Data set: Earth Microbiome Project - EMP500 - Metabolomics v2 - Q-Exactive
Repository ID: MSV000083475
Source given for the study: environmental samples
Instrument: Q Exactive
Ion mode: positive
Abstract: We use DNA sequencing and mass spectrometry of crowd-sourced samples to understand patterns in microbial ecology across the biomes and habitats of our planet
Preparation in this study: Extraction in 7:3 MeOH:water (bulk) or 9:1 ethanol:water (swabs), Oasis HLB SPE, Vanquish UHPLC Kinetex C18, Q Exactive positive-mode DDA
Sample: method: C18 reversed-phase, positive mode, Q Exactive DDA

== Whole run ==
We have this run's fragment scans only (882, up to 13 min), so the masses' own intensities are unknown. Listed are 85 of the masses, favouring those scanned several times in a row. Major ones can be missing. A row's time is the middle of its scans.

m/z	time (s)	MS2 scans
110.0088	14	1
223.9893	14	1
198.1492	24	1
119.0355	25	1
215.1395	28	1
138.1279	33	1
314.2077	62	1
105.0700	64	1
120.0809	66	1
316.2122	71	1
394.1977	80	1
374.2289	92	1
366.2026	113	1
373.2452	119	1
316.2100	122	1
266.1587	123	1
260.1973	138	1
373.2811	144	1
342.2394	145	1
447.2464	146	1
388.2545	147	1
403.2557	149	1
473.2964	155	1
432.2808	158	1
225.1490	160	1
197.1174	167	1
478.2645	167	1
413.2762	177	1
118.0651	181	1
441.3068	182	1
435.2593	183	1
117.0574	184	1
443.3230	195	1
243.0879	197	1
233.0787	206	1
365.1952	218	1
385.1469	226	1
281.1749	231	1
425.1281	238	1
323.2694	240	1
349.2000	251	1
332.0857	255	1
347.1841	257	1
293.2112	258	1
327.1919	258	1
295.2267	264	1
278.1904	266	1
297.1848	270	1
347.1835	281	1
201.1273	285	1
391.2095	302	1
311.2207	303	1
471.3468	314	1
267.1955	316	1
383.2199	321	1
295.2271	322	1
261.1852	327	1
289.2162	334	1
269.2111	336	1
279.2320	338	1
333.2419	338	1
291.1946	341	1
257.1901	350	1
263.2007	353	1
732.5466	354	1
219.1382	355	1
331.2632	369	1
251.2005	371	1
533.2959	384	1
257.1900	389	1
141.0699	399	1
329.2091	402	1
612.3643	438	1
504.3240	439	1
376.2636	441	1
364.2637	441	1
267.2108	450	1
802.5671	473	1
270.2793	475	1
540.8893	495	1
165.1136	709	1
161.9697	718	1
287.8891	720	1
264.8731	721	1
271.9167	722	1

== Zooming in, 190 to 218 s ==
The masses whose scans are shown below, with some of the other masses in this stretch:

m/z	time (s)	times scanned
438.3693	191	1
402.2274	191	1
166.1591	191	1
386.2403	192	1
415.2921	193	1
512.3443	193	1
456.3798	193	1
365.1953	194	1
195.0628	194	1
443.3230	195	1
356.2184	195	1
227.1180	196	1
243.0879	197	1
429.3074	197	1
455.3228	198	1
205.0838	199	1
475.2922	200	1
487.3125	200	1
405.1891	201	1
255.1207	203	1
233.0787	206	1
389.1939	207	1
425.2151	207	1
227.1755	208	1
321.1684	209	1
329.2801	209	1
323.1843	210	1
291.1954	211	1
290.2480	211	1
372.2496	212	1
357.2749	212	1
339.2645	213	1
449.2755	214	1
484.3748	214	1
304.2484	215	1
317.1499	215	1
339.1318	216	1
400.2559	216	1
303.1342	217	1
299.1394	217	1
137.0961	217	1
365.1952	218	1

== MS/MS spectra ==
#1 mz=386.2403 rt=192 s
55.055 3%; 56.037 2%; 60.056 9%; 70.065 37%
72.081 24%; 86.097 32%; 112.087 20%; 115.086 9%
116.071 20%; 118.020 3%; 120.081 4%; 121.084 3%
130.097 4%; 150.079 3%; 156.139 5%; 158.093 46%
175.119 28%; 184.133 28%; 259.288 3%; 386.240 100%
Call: Likely formula C17H31N5O5 ([M+H]+, ion C17H32N5O5+). Confidence 0.98.
Assigned peaks:
  55.055 C4H7+
  70.065 C4H8N+
  72.081 C4H10N+
  86.097 C5H12N+
  112.087 C5H10N3+
  115.086 C5H11N2O+
  116.071 C5H10NO2+
  120.081 C8H10N+
  130.097 C5H12N3O+
  156.139 C9H18NO+
  158.093 C6H12N3O2+
  175.119 C6H15N4O2+
  184.133 C10H18NO2+
  386.240 C17H32N5O5+ (precursor)
Chance of each structure for C17H31N5O5 [M+H]+:
  CC(C)CC(NC(=O)C(=O)C(C)C)C(=O)NC(CCCN=C(N)N)C(=O)O (in silico) (0.07)
  CCC(C)C(NC(=O)C(=O)C(C)C)C(=O)NC(CCCN=C(N)N)C(=O)O (in silico) (0.06)
  other (0.87)

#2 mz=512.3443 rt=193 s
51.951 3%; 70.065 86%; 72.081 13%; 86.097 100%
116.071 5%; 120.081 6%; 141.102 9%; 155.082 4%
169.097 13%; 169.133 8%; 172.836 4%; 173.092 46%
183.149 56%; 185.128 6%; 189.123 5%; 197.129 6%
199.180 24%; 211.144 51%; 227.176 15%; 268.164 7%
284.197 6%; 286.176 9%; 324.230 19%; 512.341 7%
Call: Likely formula C25H45N5O6 ([M+H]+, ion C25H46N5O6+). Confidence 0.95. Likely class: Polypeptides.
Assigned peaks:
  70.065 C4H8N+
  72.081 C4H10N+
  86.097 C5H12N+
  116.071 C5H10NO2+
  120.081 C8H10N+
  141.102 C7H13N2O+
  169.097 C8H13N2O2+
  169.133 C9H17N2O+
  173.092 C7H13N2O3+
  183.149 C10H19N2O+
  185.128 C9H17N2O2+
  189.123 C8H17N2O3+
  197.129 C10H17N2O2+
  199.180 C11H23N2O+
  211.144 C11H19N2O2+
  227.176 C12H23N2O2+
  284.197 C14H26N3O3+
  286.176 C13H24N3O4+
  324.230 C19H32O4+•
  512.341 C25H46N5O6+ (precursor)

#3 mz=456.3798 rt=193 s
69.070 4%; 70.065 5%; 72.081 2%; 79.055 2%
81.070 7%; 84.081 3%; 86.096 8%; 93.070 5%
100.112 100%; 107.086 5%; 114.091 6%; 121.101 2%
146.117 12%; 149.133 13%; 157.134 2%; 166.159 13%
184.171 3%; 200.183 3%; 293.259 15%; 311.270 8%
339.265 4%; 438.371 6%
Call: Likely formula C25H49N3O4 ([M+H]+, ion C25H50N3O4+). Confidence 0.74.
Assigned peaks:
  70.065 C4H8N+
  81.070 C6H9+
  86.096 C5H12N+
  93.070 C7H9+
  100.112 C6H14N+
  107.086 C8H11+
  114.091 C6H12NO+
  146.117 C7H16NO2+
  149.133 C11H17+
  166.159 C11H20N+
  293.259 C18H33N2O+ (loss of C7H17NO3)
  311.270 C18H35N2O2+ (loss of C7H15NO2)
  339.265 C19H35N2O3+ (loss of C6H15NO)
  438.371 C25H48N3O3+ (loss of H2O)

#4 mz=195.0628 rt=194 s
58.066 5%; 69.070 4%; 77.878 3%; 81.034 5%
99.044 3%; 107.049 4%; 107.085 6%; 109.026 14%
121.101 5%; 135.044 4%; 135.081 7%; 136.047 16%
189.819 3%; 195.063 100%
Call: Composition C8H12NaO4+; not identified further. This scan alone may not settle the call.

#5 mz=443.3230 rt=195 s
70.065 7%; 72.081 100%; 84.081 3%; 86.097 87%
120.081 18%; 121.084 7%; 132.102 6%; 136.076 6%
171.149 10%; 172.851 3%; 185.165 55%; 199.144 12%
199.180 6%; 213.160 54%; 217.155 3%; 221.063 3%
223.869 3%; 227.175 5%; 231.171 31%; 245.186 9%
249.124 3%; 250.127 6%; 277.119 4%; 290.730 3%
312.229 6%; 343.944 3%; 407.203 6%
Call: Likely formula C22H42N4O5 ([M+H]+, ion C22H43N4O5+). Confidence 0.97. Likely class: Polypeptides.
Assigned peaks:
  70.065 C4H8N+
  72.081 C4H10N+
  86.097 C5H12N+
  120.081 C8H10N+
  132.102 C6H14NO2+
  136.076 C8H10NO+
  171.149 C9H19N2O+
  185.165 C10H21N2O+
  199.144 C10H19N2O2+
  199.180 C11H23N2O+
  213.160 C11H21N2O2+
  227.175 C12H23N2O2+
  231.171 C11H23N2O3+
  245.186 C12H25N2O3+ (loss of C10H18N2O2)
  312.229 C16H30N3O3+ (loss of C6H13NO2)

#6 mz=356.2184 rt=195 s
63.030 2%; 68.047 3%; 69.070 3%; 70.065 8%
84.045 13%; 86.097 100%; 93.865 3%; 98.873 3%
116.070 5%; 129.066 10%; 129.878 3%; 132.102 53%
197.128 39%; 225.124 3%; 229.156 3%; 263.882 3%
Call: Composition C17H30N3O5+; not identified further. Confidence 1.00.
Assigned peaks:
  70.065 C4H8N+
  84.045 C4H6NO+
  86.097 C5H12N+
  116.070 C5H10NO2+
  129.066 C5H9N2O2+
  132.102 C6H14NO2+
  197.128 C10H17N2O2+ (loss of C7H13NO3)

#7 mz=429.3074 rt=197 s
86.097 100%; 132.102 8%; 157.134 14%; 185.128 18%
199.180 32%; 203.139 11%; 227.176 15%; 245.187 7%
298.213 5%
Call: Likely formula C21H40N4O5 ([M+H]+, ion C21H41N4O5+). Confidence 0.99. Likely class: Polypeptides.
Assigned peaks:
  86.097 C5H12N+
  132.102 C6H14NO2+
  157.134 C8H17N2O+
  185.128 C9H17N2O2+
  199.180 C11H23N2O+
  203.139 C9H19N2O3+
  227.176 C12H23N2O2+
  245.187 C12H25N2O3+ (loss of C9H16N2O2)
  298.213 C15H28N3O3+ (loss of C6H13NO2)

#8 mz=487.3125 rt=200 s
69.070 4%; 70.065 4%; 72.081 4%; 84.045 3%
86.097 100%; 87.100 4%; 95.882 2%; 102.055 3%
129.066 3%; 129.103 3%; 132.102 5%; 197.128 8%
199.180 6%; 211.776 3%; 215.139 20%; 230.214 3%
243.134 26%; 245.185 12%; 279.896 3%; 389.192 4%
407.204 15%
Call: Likely formula C23H42N4O7 ([M+H]+, ion C23H43N4O7+). Confidence 0.94.
Assigned peaks:
  69.070 C5H9+
  70.065 C4H8N+
  72.081 C4H10N+
  86.097 C5H12N+
  132.102 C6H14NO2+
  197.128 C10H17N2O2+
  199.180 C11H23N2O+
  215.139 C10H19N2O3+
  243.134 C11H19N2O4+
  245.185 C12H25N2O3+
Chance of each structure for C23H42N4O7 [M+H]+:
  CCC(C)C(N)C(=O)NC(CCC(=O)O)C(=O)NC(C(=O)NC(CC(C)C)C(=O)O)C(C)CC (in silico) (0.06)
  CCC(C)C(N)C(=O)NC(CCC(=O)O)C(=O)NC(C(=O)NC(C(=O)O)C(C)CC)C(C)CC (in silico) (0.05)
  other (0.89)

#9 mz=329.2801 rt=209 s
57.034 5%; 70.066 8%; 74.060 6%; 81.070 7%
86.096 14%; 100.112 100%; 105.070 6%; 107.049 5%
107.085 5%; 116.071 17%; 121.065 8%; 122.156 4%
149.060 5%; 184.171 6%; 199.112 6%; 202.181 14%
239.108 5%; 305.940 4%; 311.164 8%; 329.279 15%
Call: Composition C18H37N2O3+; not identified further. Confidence 0.95.
Assigned peaks:
  57.034 C3H5O+
  70.066 C4H8N+
  74.060 C3H8NO+
  81.070 C6H9+
  86.096 C5H12N+
  100.112 C6H14N+
  105.070 C8H9+
  107.049 C7H7O+
  107.085 C8H11+
  116.071 C5H10NO2+
  121.065 C8H9O+
  149.060 C9H9O2+
  202.181 C11H24NO2+ (loss of C7H13NO)
  329.279 C18H37N2O3+ (precursor)

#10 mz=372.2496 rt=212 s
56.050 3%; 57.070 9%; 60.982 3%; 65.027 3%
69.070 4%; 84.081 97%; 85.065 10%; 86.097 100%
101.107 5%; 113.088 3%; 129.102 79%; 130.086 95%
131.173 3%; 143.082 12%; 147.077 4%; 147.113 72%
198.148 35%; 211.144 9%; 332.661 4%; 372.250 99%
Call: Likely formula C18H33N3O5 ([M+H]+, ion C18H34N3O5+). Confidence 0.98.
Assigned peaks:
  57.070 C4H9+
  84.081 C5H10N+
  85.065 C5H9O+
  86.097 C5H12N+
  101.107 C5H13N2+
  129.102 C6H13N2O+
  130.086 C6H12NO2+
  143.082 C6H11N2O2+
  147.113 C6H15N2O2+
  198.148 C11H20NO2+ (loss of C7H14N2O3)
  211.144 C11H19N2O2+ (loss of C7H15NO3)
  372.250 C18H34N3O5+ (precursor)

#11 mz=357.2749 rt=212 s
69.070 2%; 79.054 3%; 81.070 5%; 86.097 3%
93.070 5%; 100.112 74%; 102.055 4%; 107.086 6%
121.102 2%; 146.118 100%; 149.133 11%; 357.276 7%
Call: Candidate ion formulas, none certain: C19H37N2O4+ 0.75. If right, neutral C19H36N2O4, [M+H]+. Under C19H37N2O4+: assigned product ions: 149.133 C11H17+, 146.118 C7H16NO2+, 107.086 C8H11+, 100.112 C6H14N+, 93.070 C7H9+, 81.070 C6H9+. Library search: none.

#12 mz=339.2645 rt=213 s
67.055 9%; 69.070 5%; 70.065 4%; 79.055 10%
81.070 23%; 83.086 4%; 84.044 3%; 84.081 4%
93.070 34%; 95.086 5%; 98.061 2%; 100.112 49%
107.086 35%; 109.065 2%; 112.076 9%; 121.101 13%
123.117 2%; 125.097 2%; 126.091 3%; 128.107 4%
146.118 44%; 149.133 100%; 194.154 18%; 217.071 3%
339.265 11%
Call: Ion formula probably C19H35N2O3+. Another ion of the same compound would help confirm this. Confidence 0.64.
Assigned peaks:
  67.055 C5H7+
  69.070 C5H9+
  70.065 C4H8N+
  79.055 C6H7+
  81.070 C6H9+
  84.081 C5H10N+
  93.070 C7H9+
  95.086 C7H11+
  100.112 C6H14N+
  107.086 C8H11+
  112.076 C6H10NO+
  121.101 C9H13+
  146.118 C7H16NO2+ (loss of C12H19NO)
  149.133 C11H17+ (loss of C8H18N2O3)
  194.154 C12H20NO+ (loss of C7H15NO2)
  339.265 C19H35N2O3+ (precursor)

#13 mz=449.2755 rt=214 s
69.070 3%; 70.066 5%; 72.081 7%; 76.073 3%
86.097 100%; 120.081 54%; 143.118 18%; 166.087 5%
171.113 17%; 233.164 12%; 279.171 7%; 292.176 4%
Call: Likely formula C23H36N4O5 ([M+H]+, ion C23H37N4O5+). Confidence 0.99. Likely class: Polypeptides.
Assigned peaks:
  70.066 C4H8N+
  72.081 C4H10N+
  86.097 C5H12N+
  120.081 C8H10N+
  143.118 C7H15N2O+
  166.087 C9H12NO2+
  171.113 C8H15N2O2+
  279.171 C15H23N2O3+ (loss of C8H14N2O2)

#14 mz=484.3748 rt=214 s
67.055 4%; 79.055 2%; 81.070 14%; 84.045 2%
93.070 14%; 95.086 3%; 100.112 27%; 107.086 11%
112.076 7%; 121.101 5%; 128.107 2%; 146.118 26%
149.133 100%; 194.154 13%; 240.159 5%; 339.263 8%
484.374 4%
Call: Ion formula probably C26H50N3O5+. Confidence 0.55.
Assigned peaks:
  67.055 C5H7+
  81.070 C6H9+
  93.070 C7H9+
  100.112 C6H14N+
  107.086 C8H11+
  112.076 C6H10NO+
  121.101 C9H13+
  146.118 C7H16NO2+
  149.133 C11H17+
  194.154 C12H20NO+
  240.159 C13H22NO3+
  339.263 C19H35N2O3+ (loss of C7H15NO2)
  484.374 C26H50N3O5+ (precursor)

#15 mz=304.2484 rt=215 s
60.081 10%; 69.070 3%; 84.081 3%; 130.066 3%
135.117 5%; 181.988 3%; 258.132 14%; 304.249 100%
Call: Likely formula C16H33NO4 ([M+H]+, ion C16H34NO4+). This scan alone may not settle the call. Confidence 0.83.
Assigned peaks:
  60.081 C3H10N+
  69.070 C5H9+
  84.081 C5H10N+
  135.117 C10H15+
  304.249 C16H34NO4+ (precursor)

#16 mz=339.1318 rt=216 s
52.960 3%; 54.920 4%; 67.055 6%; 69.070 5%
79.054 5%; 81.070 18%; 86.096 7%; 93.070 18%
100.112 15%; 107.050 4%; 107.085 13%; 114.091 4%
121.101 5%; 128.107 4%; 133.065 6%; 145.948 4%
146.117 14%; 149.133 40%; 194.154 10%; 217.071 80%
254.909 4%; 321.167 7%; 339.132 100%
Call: Composition C17H20N2NaO4+; not identified further. Another ion of the same compound would help confirm this. Confidence 0.96.
Assigned peaks:
  67.055 C5H7+
  69.070 C5H9+
  79.054 C6H7+
  81.070 C6H9+
  86.096 C5H12N+
  93.070 C7H9+
  100.112 C6H14N+
  107.050 C7H7O+
  107.085 C8H11+
  114.091 C6H12NO+
  121.101 C9H13+
  128.107 C7H14NO+
  133.065 C9H9O+
  146.117 C7H16NO2+ (loss of C10H4NNaO2)
  149.133 C11H17+ (loss of C6H3N2NaO4)
  217.071 C10H12NNaO3+•
  339.132 C17H20N2NaO4+ (precursor)

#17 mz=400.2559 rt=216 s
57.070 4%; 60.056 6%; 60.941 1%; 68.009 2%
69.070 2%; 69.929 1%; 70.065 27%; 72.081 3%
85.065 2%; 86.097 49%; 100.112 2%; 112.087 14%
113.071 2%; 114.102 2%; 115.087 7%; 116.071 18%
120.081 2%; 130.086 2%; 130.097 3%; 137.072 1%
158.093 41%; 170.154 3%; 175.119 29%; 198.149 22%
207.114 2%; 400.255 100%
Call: Likely formula C18H33N5O5 ([M+H]+, ion C18H34N5O5+). Confidence 0.97. Likely class: Carboxylic acids and derivatives.
Assigned peaks:
  57.070 C4H9+
  70.065 C4H8N+
  72.081 C4H10N+
  85.065 C5H9O+
  86.097 C5H12N+
  112.087 C5H10N3+
  114.102 C5H12N3+
  115.087 C5H11N2O+
  116.071 C5H10NO2+
  120.081 C8H10N+
  130.097 C5H12N3O+
  158.093 C6H12N3O2+
  170.154 C10H20NO+
  175.119 C6H15N4O2+
  198.149 C11H20NO2+
  400.255 C18H34N5O5+ (precursor)

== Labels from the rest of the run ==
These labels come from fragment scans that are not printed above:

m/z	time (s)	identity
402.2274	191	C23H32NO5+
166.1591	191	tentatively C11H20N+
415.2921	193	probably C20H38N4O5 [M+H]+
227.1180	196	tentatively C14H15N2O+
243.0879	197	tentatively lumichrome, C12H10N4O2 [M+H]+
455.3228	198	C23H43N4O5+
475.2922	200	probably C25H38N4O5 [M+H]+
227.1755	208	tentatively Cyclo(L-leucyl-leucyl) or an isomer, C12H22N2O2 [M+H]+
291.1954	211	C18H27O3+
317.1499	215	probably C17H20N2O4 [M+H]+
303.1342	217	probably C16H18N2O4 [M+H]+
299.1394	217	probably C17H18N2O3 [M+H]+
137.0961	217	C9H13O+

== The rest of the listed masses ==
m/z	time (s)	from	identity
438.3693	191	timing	probably [M+H-H2O]+ of the molecule that gives 456.3798 (C25H49N3O4)
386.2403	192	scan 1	probably C17H31N5O5 [M+H]+
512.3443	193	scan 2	probably C25H45N5O6 [M+H]+
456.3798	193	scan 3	probably C25H49N3O4 [M+H]+
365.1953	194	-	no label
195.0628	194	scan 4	probably C8H12NaO4+
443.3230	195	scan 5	probably C22H42N4O5 [M+H]+
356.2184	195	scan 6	C17H30N3O5+
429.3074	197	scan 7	probably C21H40N4O5 [M+H]+
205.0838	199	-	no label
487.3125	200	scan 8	probably C23H42N4O7 [M+H]+
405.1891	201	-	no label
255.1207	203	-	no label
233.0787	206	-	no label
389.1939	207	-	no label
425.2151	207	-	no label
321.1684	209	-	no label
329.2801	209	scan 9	C18H37N2O3+
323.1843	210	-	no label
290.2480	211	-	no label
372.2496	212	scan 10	probably C18H33N3O5 [M+H]+
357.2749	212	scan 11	no label
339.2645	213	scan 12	tentatively C19H35N2O3+
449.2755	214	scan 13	probably C23H36N4O5 [M+H]+
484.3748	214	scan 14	tentatively C26H50N3O5+
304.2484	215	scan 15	probably C16H33NO4 [M+H]+
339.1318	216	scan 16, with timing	probably [M+Na]+ of the molecule that gives 317.1499 (C17H20N2O4)
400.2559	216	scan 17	probably C18H33N5O5 [M+H]+
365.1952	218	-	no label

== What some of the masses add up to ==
- At 193 s, 2 masses probably come from one molecule, C25H49N3O4: 456.3798 [M+H]+ and 438.3693 [M+H-H2O]+.
- At 215 s, 2 masses probably come from one molecule, C17H20N2O4: 317.1499 [M+H]+ and 339.1318 [M+Na]+.